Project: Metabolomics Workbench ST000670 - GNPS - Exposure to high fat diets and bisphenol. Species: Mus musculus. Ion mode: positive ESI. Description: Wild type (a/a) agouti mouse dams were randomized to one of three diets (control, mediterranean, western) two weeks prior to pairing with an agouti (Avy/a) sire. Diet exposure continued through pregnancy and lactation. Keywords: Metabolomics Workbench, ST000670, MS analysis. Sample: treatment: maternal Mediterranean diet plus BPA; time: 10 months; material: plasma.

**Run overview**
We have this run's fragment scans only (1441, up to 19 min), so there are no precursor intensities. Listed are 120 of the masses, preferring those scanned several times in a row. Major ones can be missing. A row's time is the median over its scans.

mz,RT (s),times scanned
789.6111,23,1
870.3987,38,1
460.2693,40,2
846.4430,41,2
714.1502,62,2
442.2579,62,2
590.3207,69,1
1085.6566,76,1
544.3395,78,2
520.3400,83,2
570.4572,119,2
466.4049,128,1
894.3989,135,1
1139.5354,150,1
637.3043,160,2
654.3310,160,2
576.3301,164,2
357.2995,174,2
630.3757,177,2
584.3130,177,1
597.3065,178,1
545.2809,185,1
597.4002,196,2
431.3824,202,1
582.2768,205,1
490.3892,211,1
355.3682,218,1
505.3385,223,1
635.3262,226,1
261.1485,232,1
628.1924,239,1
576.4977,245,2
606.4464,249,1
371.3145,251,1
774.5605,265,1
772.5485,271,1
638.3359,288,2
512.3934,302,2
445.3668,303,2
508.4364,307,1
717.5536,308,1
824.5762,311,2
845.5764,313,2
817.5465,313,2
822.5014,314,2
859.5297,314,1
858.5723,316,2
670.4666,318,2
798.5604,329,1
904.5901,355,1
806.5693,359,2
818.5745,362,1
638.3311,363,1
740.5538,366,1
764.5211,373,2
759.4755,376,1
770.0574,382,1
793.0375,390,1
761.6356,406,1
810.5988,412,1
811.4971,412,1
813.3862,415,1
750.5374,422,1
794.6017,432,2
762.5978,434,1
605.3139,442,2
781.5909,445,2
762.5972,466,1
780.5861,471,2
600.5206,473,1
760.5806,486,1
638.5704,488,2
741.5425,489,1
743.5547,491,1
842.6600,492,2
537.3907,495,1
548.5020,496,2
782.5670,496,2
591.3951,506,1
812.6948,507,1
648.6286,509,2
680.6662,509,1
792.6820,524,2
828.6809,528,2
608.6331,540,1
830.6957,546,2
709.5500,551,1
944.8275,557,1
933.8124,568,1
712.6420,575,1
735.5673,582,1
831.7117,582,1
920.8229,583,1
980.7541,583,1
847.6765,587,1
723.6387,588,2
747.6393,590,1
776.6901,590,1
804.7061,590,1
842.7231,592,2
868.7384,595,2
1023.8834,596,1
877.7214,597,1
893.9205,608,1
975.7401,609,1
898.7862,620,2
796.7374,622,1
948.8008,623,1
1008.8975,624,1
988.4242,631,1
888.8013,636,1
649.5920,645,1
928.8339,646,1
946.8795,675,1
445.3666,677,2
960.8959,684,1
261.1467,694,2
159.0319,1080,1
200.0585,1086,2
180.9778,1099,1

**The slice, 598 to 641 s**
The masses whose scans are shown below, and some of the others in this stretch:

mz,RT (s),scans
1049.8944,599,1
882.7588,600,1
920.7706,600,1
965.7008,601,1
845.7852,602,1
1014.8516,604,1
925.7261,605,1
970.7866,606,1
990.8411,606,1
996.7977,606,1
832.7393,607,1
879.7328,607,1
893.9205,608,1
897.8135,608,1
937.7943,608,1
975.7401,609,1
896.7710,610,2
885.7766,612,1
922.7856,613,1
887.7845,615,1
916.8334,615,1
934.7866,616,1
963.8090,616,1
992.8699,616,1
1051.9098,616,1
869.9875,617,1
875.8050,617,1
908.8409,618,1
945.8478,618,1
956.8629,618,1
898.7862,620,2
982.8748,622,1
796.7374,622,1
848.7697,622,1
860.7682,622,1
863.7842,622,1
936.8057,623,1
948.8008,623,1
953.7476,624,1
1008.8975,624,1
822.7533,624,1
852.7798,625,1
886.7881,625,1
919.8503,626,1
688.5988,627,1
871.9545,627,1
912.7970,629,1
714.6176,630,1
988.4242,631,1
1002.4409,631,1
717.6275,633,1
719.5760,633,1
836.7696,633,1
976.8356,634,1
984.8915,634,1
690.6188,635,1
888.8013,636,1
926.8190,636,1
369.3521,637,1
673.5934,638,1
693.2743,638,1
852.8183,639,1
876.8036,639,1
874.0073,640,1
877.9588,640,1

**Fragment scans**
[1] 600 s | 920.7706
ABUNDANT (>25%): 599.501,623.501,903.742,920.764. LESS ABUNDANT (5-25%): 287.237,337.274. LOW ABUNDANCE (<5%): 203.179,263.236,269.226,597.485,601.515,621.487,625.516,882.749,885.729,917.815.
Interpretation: Lipid: TG 56:8 (C59H98O6, [M+NH4]+).
Annotated peaks: 203.179: C15H23+ | 269.226: C20H29+ | 287.237: C20H31O+ | 337.274: C21H37O3+ | 599.501: C39H67O4+ | 623.501: C41H67O4+ | 903.742: C59H99O6+ (NH3 lost) | 920.764: C59H102NO6+ (precursor)

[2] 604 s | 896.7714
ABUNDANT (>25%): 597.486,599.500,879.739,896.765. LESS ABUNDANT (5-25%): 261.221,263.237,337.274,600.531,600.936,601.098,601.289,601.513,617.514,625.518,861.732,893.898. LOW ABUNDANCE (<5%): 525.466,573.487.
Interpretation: [M+NH4]+ of TG 54:6, C57H98O6 (rule-based lipid annotation). Sum composition; the individual chains are not resolved.
Annotated peaks: 261.221: C18H29O+ | 263.237: C18H31O+ | 337.274: C21H37O3+ | 525.466: C36H61O2+ | 573.487: C37H65O4+ | 597.486: C39H65O4+ | 599.500: C39H67O4+ | 617.514: C39H69O5+ | 625.518: C41H69O4+ | 861.732: C57H97O5+ (H2O + NH3 lost) | 879.739: C57H99O6+ (NH3 lost) | 896.765: C57H102NO6+ (precursor)

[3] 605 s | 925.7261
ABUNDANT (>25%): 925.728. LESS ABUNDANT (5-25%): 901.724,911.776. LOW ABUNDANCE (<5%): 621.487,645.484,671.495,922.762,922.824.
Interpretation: Comes out with scan 1, and together they fit one molecule, C59H98O6, as [M+NH4]+ there and [M+Na]+ here. The ion is then C59H98NaO6+.

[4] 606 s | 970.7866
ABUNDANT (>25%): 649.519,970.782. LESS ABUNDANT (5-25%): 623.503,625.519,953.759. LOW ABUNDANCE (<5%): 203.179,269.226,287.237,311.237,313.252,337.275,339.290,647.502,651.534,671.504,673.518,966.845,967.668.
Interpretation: [M+NH4]+ of TG 60:11, C63H100O6 (rule-based lipid annotation).
Annotated peaks: 203.179: C15H23+ | 269.226: C20H29+ | 287.237: C20H31O+ | 337.275: C21H37O3+ | 339.290: C21H39O3+ | 623.503: C41H67O4+ | 625.519: C41H69O4+ | 649.519: C43H69O4+ | 671.504: C45H67O4+ | 673.518: C45H69O4+ | 953.759: C63H101O6+ (NH3 lost) | 970.782: C63H104NO6+ (precursor)

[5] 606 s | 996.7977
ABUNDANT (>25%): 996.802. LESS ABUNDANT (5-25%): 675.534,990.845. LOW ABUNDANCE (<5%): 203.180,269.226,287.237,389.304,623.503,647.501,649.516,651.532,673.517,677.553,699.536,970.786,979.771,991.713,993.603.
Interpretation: triacylglycerol; TG 62:12; C65H102O6; [M+NH4]+. Sum composition; the individual chains are not resolved.
Annotated peaks: 203.180: C15H23+ | 269.226: C20H29+ | 389.304: C25H41O3+ | 623.503: C41H67O4+ | 647.501: C43H67O4+ | 649.516: C43H69O4+ | 651.532: C43H71O4+ | 673.517: C45H69O4+ | 675.534: C45H71O4+ | 699.536: C47H71O4+ | 970.786: C63H104NO6+ (C2H2 lost) | 979.771: C65H103O6+ (NH3 lost) | 996.802: C65H106NO6+ (precursor)

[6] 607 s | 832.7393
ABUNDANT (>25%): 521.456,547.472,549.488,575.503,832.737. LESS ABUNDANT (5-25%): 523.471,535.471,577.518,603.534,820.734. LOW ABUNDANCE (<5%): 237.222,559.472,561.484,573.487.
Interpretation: Lipid: TG 49:3 (C52H94O6, [M+NH4]+). Sum composition; the individual chains are not resolved.
Annotated peaks: 521.456: C33H61O4+ | 523.471: C33H63O4+ | 535.471: C34H63O4+ | 547.472: C35H63O4+ | 549.488: C35H65O4+ | 559.472: C36H63O4+ | 575.503: C37H67O4+ | 577.518: C37H69O4+ | 603.534: C39H71O4+ | 832.737: C52H98NO6+ (precursor)

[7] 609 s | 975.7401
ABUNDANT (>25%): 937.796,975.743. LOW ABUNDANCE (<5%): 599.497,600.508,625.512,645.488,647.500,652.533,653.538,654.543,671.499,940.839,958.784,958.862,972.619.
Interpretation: Appears at about the same time as scan 4, and together they fit one molecule, C63H100O6, as [M+NH4]+ there and [M+Na]+ here. From this scan alone: Best ion formula, uncertain: C65H99O6+. A better scan would help confirm this.

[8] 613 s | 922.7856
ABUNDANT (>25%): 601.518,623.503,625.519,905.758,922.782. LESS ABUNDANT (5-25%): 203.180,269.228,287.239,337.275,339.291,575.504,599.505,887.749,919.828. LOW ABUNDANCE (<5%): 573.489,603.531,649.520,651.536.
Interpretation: triacylglycerol; TG 56:7; C59H100O6; [M+NH4]+. Only the total of carbons and double bonds is known.
Annotated peaks: 203.180: C15H23+ | 269.228: C20H29+ | 287.239: C20H31O+ | 337.275: C21H37O3+ | 339.291: C21H39O3+ | 575.504: C37H67O4+ | 599.505: C39H67O4+ | 601.518: C39H69O4+ | 603.531: C39H71O4+ | 623.503: C41H67O4+ | 625.519: C41H69O4+ | 887.749: C59H99O5+ (H2O + NH3 lost) | 905.758: C59H101O6+ (NH3 lost) | 922.782: C59H104NO6+ (precursor)

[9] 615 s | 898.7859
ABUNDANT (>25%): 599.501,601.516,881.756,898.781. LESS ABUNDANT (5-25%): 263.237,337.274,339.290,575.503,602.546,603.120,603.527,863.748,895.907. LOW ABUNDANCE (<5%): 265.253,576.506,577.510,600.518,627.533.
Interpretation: Lipid: TG 54:5 (C57H100O6, [M+NH4]+). Sum composition; the individual chains are not resolved.
Annotated peaks: 263.237: C18H31O+ | 265.253: C18H33O+ | 337.274: C21H37O3+ | 339.290: C21H39O3+ | 575.503: C37H67O4+ | 599.501: C39H67O4+ | 600.518: C35H70NO6+ | 601.516: C39H69O4+ | 627.533: C41H71O4+ | 863.748: C57H99O5+ (H2O + NH3 lost) | 881.756: C57H101O6+ (NH3 lost) | 898.781: C57H104NO6+ (precursor)

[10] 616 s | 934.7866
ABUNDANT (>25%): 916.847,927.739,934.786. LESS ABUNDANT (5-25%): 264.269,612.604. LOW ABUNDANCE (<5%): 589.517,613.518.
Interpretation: Ion formula C60H104NO6+; adduct and structure open. Much of the strong signal is not assigned to this ion.

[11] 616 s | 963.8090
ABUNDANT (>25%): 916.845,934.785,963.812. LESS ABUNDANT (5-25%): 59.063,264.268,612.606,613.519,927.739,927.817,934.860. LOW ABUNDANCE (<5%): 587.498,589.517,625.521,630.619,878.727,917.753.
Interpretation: Best ion formula, uncertain: C61H107N2O6+. This ion alone may not settle the call.

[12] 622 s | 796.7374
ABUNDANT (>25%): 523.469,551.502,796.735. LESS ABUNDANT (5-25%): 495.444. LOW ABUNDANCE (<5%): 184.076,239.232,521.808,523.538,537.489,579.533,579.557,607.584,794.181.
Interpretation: triacylglycerol; TG 46:0; C49H94O6; [M+NH4]+.
Annotated peaks: 495.444: C31H59O4+ | 523.469: C33H63O4+ | 537.489: C34H65O4+ | 551.502: C35H67O4+ | 796.735: C49H98NO6+ (precursor)

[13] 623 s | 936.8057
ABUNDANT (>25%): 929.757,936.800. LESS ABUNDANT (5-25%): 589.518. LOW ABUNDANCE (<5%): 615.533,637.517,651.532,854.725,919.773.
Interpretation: Ion formula C60H106NO6+; adduct and structure open. Much of the strong signal is not assigned to this ion.

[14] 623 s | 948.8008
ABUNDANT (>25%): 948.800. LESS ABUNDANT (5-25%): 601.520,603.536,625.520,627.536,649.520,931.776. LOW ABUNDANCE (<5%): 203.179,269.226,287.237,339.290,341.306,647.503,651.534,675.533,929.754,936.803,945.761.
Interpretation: triacylglycerol; TG 58:8; C61H102O6; [M+NH4]+. Sum composition; the individual chains are not resolved.
Annotated peaks: 203.179: C15H23+ | 269.226: C20H29+ | 287.237: C20H31O+ | 339.290: C21H39O3+ | 341.306: C21H41O3+ | 601.520: C39H69O4+ | 603.536: C39H71O4+ | 625.520: C41H69O4+ | 627.536: C41H71O4+ | 647.503: C43H67O4+ | 649.520: C43H69O4+ | 651.534: C43H71O4+ | 675.533: C45H71O4+ | 931.776: C61H103O6+ (NH3 lost) | 948.800: C61H106NO6+ (precursor)

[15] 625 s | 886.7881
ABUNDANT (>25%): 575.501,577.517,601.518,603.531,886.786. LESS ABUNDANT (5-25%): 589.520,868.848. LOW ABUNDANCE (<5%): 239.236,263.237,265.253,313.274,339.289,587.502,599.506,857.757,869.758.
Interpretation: triacylglycerol; TG 53:4; C56H100O6; [M+NH4]+.
Annotated peaks: 265.253: C18H33O+ | 575.501: C37H67O4+ | 577.517: C37H69O4+ | 589.520: C38H69O4+ | 601.518: C39H69O4+ | 603.531: C39H71O4+ | 857.757: C55H101O6+ (CH3N lost) | 886.786: C56H104NO6+ (precursor)

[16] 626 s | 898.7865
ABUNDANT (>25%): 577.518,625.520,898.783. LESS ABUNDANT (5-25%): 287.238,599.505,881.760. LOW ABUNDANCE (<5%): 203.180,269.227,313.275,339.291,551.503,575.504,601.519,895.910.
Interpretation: Level 3: TG 54:5 | C57H100O6 | [M+NH4]+. Only the total of carbons and double bonds is known.
Annotated peaks: 269.227: C20H29+ | 287.238: C20H31O+ | 313.275: C19H37O3+ | 339.291: C21H39O3+ | 551.503: C35H67O4+ | 575.504: C37H67O4+ | 577.518: C37H69O4+ | 599.505: C39H67O4+ | 625.520: C41H69O4+ | 881.760: C57H101O6+ (NH3 lost) | 898.783: C57H104NO6+ (precursor)

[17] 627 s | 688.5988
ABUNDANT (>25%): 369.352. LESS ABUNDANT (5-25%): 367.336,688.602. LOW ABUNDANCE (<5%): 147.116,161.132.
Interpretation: CE 20:5, C47H74O2, [M+NH4]+; cholesteryl ester by its class-specific fragments. The chain is known only by its carbons and double bonds.
Annotated peaks: 367.336: C27H43+ | 369.352: C27H45+ | 688.602: C47H78NO2+ (precursor)

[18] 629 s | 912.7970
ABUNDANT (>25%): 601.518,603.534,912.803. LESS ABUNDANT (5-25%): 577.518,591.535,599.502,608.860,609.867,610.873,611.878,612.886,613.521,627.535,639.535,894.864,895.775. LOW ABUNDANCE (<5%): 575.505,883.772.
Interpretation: Level 3: TG 55:5 | C58H102O6 | [M+NH4]+.
Annotated peaks: 575.505: C37H67O4+ | 577.518: C37H69O4+ | 591.535: C38H71O4+ | 599.502: C39H67O4+ | 601.518: C39H69O4+ | 603.534: C39H71O4+ | 613.521: C40H69O4+ | 627.535: C41H71O4+ | 639.535: C42H71O4+ | 883.772: C57H103O6+ (CH3N lost) | 895.775: C58H103O6+ (NH3 lost) | 912.803: C58H106NO6+ (precursor)

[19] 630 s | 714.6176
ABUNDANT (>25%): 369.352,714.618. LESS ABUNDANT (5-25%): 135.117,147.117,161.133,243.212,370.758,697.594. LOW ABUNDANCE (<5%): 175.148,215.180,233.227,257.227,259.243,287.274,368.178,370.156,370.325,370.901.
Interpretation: cholesteryl ester; CE 22:6; C49H76O2; [M+NH4]+.
Annotated peaks: 135.117: C10H15+ | 147.117: C11H15+ | 161.133: C12H17+ | 175.148: C13H19+ | 233.227: C17H29+ | 243.212: C18H27+ | 257.227: C19H29+ | 259.243: C19H31+ | 287.274: C21H35+ | 369.352: C27H45+ | 697.594: C49H77O2+ (NH3 lost) | 714.618: C49H80NO2+ (precursor)

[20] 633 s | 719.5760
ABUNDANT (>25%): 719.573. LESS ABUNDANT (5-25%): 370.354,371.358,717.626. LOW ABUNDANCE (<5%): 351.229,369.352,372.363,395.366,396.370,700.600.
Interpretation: Appears at about the same time as scan 19, and together they fit one molecule, C49H76O2, as [M+NH4]+ there and [M+Na]+ here. That would make the ion C49H76NaO2+.

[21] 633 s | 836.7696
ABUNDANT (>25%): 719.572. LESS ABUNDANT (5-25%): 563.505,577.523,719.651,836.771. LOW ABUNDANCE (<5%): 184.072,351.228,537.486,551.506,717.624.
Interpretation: Ion formula C52H102NO6+; adduct and structure open. Much of the strong signal is not assigned to this ion.

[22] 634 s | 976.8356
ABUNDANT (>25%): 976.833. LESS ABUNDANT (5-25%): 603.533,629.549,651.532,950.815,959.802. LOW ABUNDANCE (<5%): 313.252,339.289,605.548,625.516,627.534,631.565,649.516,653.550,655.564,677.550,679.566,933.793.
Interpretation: Ion formula C63H110NO6+; adduct and structure open. (p = 0.99). Likely class: Glycerolipids.
Annotated peaks: 313.252: C22H33O+ | 339.289: C21H39O3+ | 603.533: C39H71O4+ | 605.548: C39H73O4+ | 625.516: C41H69O4+ | 627.534: C41H71O4+ | 629.549: C41H73O4+ | 631.565: C41H75O4+ | 649.516: C43H69O4+ | 651.532: C43H71O4+ | 653.550: C43H73O4+ | 655.564: C43H75O4+ | 677.550: C45H73O4+ | 679.566: C45H75O4+ | 933.793: C61H105O6+ (C2H5N lost) | 950.815: C61H108NO6+ (C2H2 lost) | 959.802: C63H107O6+ (NH3 lost) | 976.833: C63H110NO6+ (precursor)

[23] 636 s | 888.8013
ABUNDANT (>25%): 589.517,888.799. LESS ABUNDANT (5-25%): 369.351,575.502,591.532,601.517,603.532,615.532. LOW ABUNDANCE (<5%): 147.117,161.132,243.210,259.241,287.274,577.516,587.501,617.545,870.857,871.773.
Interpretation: triacylglycerol; TG 53:3; C56H102O6; [M+NH4]+. Sum composition; the individual chains are not resolved.
Annotated peaks: 147.117: C11H15+ | 161.132: C12H17+ | 243.210: C18H27+ | 259.241: C19H31+ | 287.274: C21H35+ | 369.351: C27H45+ | 575.502: C37H67O4+ | 577.516: C37H69O4+ | 589.517: C38H69O4+ | 591.532: C38H71O4+ | 601.517: C39H69O4+ | 603.532: C39H71O4+ | 615.532: C40H71O4+ | 871.773: C56H103O6+ (NH3 lost) | 888.799: C56H106NO6+ (precursor)

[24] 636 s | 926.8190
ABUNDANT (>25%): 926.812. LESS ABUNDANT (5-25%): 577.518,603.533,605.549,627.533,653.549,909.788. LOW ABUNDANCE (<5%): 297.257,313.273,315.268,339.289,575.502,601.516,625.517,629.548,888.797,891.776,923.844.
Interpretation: [M+NH4]+ of TG 56:5, C59H104O6 (rule-based lipid annotation).
Annotated peaks: 297.257: C22H33+ | 313.273: C19H37O3+ | 315.268: C22H35O+ | 339.289: C21H39O3+ | 575.502: C37H67O4+ | 577.518: C37H69O4+ | 601.516: C39H69O4+ | 603.533: C39H71O4+ | 605.549: C39H73O4+ | 625.517: C41H69O4+ | 627.533: C41H71O4+ | 629.548: C41H73O4+ | 653.549: C43H73O4+ | 888.797: C56H106NO6+ (C3H2 lost) | 891.776: C59H103O5+ (H2O + NH3 lost) | 909.788: C59H105O6+ (NH3 lost) | 926.812: C59H108NO6+ (precursor)

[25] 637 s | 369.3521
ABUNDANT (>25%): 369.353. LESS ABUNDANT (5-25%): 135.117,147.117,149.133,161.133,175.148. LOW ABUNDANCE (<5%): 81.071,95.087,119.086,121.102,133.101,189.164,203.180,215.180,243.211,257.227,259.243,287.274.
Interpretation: Ion formula C27H45+; adduct and structure open. (p = 1.00). Likely class: Steroids and steroid derivatives. Possibly formed in the source.
Annotated peaks: 95.087: C7H11+ | 119.086: C9H11+ | 121.102: C9H13+ | 133.101: C10H13+ | 135.117: C10H15+ | 147.117: C11H15+ | 149.133: C11H17+ | 161.133: C12H17+ | 175.148: C13H19+ | 189.164: C14H21+ | 203.180: C15H23+ | 215.180: C16H23+ | 243.211: C18H27+ | 257.227: C19H29+ | 259.243: C19H31+ | 287.274: C21H35+ (C6H10 lost) | 369.353: C27H45+ (precursor)

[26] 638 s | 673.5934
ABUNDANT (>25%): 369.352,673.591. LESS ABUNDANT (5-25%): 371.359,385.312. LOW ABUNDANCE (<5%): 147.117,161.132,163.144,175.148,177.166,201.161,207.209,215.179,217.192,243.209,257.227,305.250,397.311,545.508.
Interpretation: [M+H]+ of CE 20:4, C47H76O2. (p = 0.90).
Annotated peaks: 147.117: C11H15+ | 161.132: C12H17+ | 175.148: C13H19+ | 215.179: C16H23+ | 257.227: C19H29+ | 369.352: C27H45+ | 385.312: C26H41O2+ | 397.311: C27H41O2+ | 673.591: C47H77O2+ (precursor)

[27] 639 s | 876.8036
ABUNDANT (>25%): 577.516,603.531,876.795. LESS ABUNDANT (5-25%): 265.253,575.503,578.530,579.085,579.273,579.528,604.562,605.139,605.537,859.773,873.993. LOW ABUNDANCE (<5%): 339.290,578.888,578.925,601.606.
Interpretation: Level 3: TG 52:2 | C55H102O6 | [M+NH4]+. Sum composition; the individual chains are not resolved.
Annotated peaks: 265.253: C18H33O+ | 575.503: C37H67O4+ | 577.516: C37H69O4+ | 603.531: C39H71O4+ | 859.773: C55H103O6+ (NH3 lost) | 876.795: C55H106NO6+ (precursor)

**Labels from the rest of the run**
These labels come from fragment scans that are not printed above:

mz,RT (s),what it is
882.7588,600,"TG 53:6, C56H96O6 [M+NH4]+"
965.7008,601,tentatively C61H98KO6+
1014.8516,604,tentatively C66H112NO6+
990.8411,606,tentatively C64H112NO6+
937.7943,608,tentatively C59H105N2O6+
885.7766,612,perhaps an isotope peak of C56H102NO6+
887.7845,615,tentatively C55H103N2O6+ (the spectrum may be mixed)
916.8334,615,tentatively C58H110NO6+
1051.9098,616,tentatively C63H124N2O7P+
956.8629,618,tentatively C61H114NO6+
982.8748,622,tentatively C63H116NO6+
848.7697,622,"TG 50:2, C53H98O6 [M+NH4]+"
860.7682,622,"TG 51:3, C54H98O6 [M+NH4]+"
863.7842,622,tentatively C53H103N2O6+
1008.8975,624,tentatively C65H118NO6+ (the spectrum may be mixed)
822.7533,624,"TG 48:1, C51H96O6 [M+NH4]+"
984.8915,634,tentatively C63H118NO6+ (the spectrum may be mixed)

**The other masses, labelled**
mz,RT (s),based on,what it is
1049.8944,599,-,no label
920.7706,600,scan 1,"TG 56:8, C59H98O6 [M+NH4]+"
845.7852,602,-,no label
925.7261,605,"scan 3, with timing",probably [M+Na]+ of the molecule that gives 920.7706 (TG 56:8)
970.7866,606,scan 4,"TG 60:11, C63H100O6 [M+NH4]+"
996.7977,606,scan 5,"TG 62:12, C65H102O6 [M+NH4]+"
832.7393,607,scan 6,"TG 49:3, C52H94O6 [M+NH4]+"
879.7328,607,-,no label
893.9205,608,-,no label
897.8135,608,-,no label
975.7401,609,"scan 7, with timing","tentatively C65H99O6+, though it may just be [M+Na]+ of the molecule that gives 970.7866 (TG 60:11)"
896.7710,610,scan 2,"TG 54:6, C57H98O6 [M+NH4]+"
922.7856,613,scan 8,"TG 56:7, C59H100O6 [M+NH4]+"
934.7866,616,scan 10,probably C60H104NO6+ (the spectrum may be mixed)
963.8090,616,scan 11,tentatively C61H107N2O6+
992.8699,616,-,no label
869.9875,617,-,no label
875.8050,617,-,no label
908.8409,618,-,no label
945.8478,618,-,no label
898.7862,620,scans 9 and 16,"TG 54:5, C57H100O6 [M+NH4]+"
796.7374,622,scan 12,"TG 46:0, C49H94O6 [M+NH4]+"
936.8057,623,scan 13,probably C60H106NO6+ (the spectrum may be mixed)
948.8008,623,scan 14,"TG 58:8, C61H102O6 [M+NH4]+"
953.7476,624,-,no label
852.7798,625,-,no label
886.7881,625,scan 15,"TG 53:4, C56H100O6 [M+NH4]+"
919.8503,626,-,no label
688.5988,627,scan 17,"CE 20:5, C47H74O2 [M+NH4]+"
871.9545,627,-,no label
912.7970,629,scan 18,"TG 55:5, C58H102O6 [M+NH4]+"
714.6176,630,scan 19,"CE 22:6, C49H76O2 [M+NH4]+"
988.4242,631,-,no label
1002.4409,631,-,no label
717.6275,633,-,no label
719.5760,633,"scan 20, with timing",probably [M+Na]+ of the molecule that gives 714.6176 (CE 22:6)
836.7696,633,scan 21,probably C52H102NO6+ (the spectrum may be mixed)
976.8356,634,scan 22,C63H110NO6+
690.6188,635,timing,probably [M+NH4]+ of the molecule that gives 673.5934 (CE 20:4)
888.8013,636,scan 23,"TG 53:3, C56H102O6 [M+NH4]+"
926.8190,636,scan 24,"TG 56:5, C59H104O6 [M+NH4]+"
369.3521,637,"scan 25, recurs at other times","C27H45+ (perhaps background, or a peak's tail)"
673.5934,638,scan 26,"CE 20:4, C47H76O2 [M+H]+"
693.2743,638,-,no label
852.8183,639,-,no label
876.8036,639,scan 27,"TG 52:2, C55H102O6 [M+NH4]+"
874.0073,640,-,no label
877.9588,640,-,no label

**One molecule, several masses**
- At 600 s, 2 masses probably come from one molecule, TG 56:8 (C59H98O6): 920.7706 [M+NH4]+ and 925.7261 [M+Na]+.
- At 630 s, 2 masses probably come from one molecule, CE 22:6 (C49H76O2): 714.6176 [M+NH4]+ and 719.5760 [M+Na]+.
- At 638 s, 2 masses probably come from one molecule, CE 20:4 (C47H76O2): 673.5934 [M+H]+ and 690.6188 [M+NH4]+.